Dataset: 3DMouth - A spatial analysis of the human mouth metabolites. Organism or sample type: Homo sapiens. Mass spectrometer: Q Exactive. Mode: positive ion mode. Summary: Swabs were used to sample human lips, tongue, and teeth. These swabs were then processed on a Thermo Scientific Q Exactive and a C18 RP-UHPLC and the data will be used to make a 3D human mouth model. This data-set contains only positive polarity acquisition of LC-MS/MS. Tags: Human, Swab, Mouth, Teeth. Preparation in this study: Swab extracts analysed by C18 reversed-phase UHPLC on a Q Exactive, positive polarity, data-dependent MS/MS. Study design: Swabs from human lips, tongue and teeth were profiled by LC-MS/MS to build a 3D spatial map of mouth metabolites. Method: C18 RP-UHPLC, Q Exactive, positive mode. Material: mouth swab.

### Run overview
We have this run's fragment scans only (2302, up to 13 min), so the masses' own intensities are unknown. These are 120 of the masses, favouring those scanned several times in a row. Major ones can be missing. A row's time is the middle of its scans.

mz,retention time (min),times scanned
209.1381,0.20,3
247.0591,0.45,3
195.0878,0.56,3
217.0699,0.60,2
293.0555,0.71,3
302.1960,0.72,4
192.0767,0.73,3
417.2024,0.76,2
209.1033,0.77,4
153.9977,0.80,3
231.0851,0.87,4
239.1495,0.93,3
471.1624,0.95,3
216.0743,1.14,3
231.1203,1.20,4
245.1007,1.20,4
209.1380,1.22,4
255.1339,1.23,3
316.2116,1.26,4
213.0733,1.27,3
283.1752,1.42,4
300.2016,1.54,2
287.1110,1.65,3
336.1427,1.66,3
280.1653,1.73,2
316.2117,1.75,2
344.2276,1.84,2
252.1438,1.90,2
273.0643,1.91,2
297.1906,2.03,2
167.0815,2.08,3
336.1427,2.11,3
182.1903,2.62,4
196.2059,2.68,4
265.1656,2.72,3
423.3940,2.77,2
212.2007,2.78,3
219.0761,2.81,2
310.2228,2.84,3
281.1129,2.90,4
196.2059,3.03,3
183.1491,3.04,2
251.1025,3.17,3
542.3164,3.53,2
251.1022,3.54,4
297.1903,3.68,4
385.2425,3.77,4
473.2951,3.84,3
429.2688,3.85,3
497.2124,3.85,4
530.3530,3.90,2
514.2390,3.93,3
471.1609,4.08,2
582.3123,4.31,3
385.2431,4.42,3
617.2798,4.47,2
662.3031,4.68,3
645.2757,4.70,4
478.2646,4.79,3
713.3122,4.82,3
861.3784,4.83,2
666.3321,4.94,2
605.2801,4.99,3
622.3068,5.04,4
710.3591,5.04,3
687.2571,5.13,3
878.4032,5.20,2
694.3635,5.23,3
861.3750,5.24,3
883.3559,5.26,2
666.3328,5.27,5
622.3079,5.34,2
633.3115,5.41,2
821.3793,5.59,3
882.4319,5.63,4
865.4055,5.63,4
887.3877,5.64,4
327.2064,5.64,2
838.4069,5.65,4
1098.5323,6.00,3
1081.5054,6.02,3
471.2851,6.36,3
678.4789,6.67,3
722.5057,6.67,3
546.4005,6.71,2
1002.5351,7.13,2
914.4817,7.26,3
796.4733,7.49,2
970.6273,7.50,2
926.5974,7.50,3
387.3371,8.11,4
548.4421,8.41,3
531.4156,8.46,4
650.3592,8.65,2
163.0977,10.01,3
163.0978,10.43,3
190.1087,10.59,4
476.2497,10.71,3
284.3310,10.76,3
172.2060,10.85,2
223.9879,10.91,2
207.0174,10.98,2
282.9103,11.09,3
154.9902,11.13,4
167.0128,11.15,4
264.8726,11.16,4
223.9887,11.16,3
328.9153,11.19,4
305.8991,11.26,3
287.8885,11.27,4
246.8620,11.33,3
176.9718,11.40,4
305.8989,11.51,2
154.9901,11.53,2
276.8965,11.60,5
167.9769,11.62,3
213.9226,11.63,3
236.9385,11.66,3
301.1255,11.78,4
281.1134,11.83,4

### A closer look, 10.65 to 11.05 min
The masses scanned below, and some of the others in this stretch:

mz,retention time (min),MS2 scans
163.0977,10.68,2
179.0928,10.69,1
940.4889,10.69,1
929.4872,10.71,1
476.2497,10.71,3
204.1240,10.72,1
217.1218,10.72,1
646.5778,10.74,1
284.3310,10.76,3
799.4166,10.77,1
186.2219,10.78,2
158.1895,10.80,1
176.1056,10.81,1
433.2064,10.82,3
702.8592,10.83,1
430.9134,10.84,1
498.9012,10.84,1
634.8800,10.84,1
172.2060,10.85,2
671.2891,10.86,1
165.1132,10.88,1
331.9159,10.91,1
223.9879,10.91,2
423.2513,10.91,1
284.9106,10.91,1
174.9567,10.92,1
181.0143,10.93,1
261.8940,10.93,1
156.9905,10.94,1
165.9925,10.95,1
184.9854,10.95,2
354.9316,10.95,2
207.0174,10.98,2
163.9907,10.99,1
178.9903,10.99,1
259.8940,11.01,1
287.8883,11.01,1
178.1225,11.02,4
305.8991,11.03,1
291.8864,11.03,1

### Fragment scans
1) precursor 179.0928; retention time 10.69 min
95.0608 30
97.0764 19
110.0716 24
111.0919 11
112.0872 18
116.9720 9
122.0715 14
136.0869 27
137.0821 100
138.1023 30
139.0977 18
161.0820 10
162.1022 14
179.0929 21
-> C8H11N4O+; most likely C8H10N4O as [M+H]+. No structure assigned. Confidence 0.82.
Assigned peaks: 179.0929: C8H11N4O+ precursor; 161.0820: C8H9N4+ (H2O lost); 137.0821: C6H9N4+ (C2H2O lost); 136.0869: C7H10N3+ (HNCO lost); 122.0715: C6H8N3+ (C2H3NO lost); 112.0872: C5H10N3+ (C3HNO lost); 111.0919: C6H11N2+ (C2N2O lost); 110.0716: C5H8N3+ (C3H3NO lost); 97.0764: C5H9N2+ (C3H2N2O lost); 95.0608: C5H7N2+ (C3H4N2O lost)

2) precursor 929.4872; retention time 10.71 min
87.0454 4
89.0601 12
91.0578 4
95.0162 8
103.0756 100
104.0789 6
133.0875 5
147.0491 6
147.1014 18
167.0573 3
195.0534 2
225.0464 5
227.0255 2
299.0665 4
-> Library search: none. No formula scored well. Low-mass fragments fit 103.0756 C5H11O2+, 89.0601 C4H9O2+.

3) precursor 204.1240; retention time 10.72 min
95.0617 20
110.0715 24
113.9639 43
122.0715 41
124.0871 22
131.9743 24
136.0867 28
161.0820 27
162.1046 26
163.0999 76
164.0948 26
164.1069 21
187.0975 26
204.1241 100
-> Composition C10H14N5+; not identified further. This scan alone may not settle the call.

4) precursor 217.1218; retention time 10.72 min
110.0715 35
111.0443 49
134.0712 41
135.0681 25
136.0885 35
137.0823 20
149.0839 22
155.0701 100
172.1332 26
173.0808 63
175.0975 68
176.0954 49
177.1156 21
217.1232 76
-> Tentative composition C14H17O2+. This spectrum alone may not be enough to confirm it. Much of the strong signal is not assigned to this ion.

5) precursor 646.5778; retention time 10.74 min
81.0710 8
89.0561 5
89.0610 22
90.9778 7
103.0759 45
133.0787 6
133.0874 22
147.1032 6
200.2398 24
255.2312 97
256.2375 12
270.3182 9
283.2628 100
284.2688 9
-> Reads as inorganic or metal-containing ion. This scan alone may not settle the call. Confidence 0.72.

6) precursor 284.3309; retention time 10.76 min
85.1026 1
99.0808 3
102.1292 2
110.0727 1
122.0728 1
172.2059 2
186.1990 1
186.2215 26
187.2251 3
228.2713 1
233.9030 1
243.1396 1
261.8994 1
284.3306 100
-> Tentative composition C19H42N+. This scan alone may not settle the call. Confidence 0.81.
Assigned peaks: 284.3306: C19H42N+ precursor; 186.2215: C12H28N+ (C7H14 lost); 172.2059: C11H26N+

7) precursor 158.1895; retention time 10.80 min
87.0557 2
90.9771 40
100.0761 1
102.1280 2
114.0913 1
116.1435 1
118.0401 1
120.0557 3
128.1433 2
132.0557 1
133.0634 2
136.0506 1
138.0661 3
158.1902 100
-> Tentative composition C10H24N+. This spectrum alone may not be enough to confirm it.

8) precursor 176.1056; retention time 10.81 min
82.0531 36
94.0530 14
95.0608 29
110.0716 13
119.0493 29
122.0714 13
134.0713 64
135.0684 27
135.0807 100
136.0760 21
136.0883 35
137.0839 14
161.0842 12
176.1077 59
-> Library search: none. No formula scored well. Low-mass fragments fit 136.0760 C8H10NO+, 135.0807 C9H11O+, 134.0713 C7H8N3+, 122.0714 C6H8N3+, 110.0716 C5H8N3+. Often a marker: 136.0760 (tyrosine immonium); isomers are possible.

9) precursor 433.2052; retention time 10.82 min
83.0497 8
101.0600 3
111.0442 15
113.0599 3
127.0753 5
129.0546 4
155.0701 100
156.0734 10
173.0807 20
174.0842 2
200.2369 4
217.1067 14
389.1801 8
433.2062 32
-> [M+H]+ of C20H32O10; best candidate, uncertain: 1,4,7,14,17,20-hexaoxacyclohexacosane-8,13,21,26-tetrone, O=C1CCCCC(=O)OCCOCCOC(=O)CCCCC(=O)OCCOCCO1. Confidence 0.67.
Possible structures for C20H32O10 [M+H]+ (probability): 1,4,7,14,17,20-hexaoxacyclohexacosane-8,13,21,26-tetrone, O=C1CCCCC(=O)OCCOCCOC(=O)CCCCC(=O)OCCOCCO1: 67%; something else: 33%
Assigned peaks: 433.2062: C20H33O10+ precursor; 389.1801: C18H29O9+ (C2H4O lost); 217.1067: C10H17O5+; 129.0546: C6H9O3+; 127.0753: C7H11O2+; 111.0442: C6H7O2+; 83.0497: C5H7O+

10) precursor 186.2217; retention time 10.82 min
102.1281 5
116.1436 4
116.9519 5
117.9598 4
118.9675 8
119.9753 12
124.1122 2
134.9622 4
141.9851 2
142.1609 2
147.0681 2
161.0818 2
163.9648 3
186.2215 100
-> Tentative composition C12H28N+. Possibly formed in the source.

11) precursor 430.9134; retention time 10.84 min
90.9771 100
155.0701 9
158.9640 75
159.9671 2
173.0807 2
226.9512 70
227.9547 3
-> Reads as salt cluster ion. Confidence 0.84.

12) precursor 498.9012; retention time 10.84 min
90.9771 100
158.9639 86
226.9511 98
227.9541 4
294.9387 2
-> Reads as salt cluster ion. Confidence 0.96.

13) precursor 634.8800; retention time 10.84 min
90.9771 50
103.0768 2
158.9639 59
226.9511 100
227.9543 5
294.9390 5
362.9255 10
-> Reads as salt cluster ion. Confidence 0.80.

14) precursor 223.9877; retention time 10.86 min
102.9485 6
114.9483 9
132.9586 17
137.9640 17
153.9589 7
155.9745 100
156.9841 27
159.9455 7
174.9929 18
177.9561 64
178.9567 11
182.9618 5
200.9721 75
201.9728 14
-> Reads as inorganic or metal-containing ion. Confidence 0.80.

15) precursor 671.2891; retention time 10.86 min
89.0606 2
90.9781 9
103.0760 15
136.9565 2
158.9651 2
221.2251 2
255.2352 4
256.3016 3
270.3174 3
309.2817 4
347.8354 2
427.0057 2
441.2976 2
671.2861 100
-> Tentative composition C30H48NaO15+. This ion alone may not settle the call.

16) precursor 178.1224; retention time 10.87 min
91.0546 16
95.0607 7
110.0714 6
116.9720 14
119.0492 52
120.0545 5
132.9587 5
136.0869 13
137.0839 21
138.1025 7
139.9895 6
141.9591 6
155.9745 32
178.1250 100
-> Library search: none. No formula scored well. Losses from the precursor: C3H9N to 119.0492. Low-mass fragments fit 138.1025 C7H12N3+, 136.0869 C7H10N3+, 110.0714 C5H8N3+, 91.0546 C7H7+. Often a marker: 91.0546 (benzyl or tropylium); isomers are possible.

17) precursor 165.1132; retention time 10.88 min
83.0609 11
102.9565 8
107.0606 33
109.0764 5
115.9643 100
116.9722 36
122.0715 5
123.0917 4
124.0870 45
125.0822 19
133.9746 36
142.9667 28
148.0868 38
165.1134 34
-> Tentative composition C8H13N4+. Much of the strong signal is not assigned to this ion.

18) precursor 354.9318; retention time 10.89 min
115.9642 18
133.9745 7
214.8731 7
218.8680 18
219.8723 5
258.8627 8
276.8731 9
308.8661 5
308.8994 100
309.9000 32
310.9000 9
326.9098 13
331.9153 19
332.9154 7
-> Reads as inorganic or metal-containing ion. Confidence 0.80.

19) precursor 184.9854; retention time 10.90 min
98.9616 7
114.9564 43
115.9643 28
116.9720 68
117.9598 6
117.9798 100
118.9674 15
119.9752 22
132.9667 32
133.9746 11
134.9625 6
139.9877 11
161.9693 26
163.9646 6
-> Reads as inorganic or metal-containing ion. Confidence 0.80.

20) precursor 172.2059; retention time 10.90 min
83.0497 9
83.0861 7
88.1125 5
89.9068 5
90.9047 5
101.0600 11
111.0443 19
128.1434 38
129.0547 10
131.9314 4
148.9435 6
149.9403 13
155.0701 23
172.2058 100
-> C11H26N+; most likely C11H25N as [M+H]+. No structure assigned.

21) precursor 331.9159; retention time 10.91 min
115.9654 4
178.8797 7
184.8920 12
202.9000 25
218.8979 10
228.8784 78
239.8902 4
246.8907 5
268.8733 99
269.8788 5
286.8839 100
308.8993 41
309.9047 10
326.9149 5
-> Reads as inorganic or metal-containing ion. Confidence 0.80.

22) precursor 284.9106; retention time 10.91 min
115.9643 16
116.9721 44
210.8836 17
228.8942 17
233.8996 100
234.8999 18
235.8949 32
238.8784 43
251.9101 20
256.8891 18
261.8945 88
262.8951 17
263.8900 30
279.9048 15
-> Reads as inorganic or metal-containing ion. Confidence 0.80.

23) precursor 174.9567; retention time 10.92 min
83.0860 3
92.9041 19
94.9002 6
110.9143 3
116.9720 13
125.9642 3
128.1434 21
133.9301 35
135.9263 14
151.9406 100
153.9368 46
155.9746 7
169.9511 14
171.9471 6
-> Reads as inorganic or metal-containing ion. Confidence 0.80.

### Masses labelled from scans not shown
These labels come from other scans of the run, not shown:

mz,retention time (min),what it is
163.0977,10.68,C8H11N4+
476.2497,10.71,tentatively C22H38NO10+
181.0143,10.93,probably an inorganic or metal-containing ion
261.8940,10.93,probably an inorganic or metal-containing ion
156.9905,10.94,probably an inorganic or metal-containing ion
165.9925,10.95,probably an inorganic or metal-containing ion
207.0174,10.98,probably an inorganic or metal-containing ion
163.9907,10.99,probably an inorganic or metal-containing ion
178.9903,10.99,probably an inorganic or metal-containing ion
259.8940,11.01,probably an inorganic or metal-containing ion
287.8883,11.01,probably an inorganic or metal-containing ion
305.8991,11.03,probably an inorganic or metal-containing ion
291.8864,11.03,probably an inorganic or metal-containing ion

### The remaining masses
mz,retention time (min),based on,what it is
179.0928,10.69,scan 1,probably C8H10N4O [M+H]+
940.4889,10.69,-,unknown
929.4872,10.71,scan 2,unknown
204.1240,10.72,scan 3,probably C10H14N5+
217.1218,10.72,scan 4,tentatively C14H17O2+ (the spectrum may be mixed)
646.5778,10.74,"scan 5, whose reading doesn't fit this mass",unknown
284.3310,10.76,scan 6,tentatively C19H42N+
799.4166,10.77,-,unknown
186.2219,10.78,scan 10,tentatively C12H28N+
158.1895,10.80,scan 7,tentatively C10H24N+
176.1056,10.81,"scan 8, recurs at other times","unknown (perhaps background, or a peak's tail)"
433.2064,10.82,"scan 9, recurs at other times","tentatively 1,4,7,14,17,20-hexaoxacyclohexacosane-8,13,21,26-tetrone, C20H32O10 [M+H]+, usually a lab contaminant (perhaps background, or a peak's tail)"
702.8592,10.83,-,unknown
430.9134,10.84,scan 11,probably a salt cluster ion
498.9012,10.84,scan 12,probably a salt cluster ion
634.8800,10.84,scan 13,probably a salt cluster ion
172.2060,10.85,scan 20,probably C11H25N [M+H]+
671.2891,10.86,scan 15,tentatively C30H48NaO15+
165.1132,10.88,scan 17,tentatively C8H13N4+ (the spectrum may be mixed)
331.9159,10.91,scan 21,probably an inorganic or metal-containing ion
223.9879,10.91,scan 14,probably an inorganic or metal-containing ion
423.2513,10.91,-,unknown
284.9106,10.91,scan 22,probably an inorganic or metal-containing ion
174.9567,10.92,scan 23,probably an inorganic or metal-containing ion
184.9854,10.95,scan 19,probably an inorganic or metal-containing ion
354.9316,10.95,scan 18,probably an inorganic or metal-containing ion
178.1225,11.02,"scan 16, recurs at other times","unknown (perhaps background, or a peak's tail)"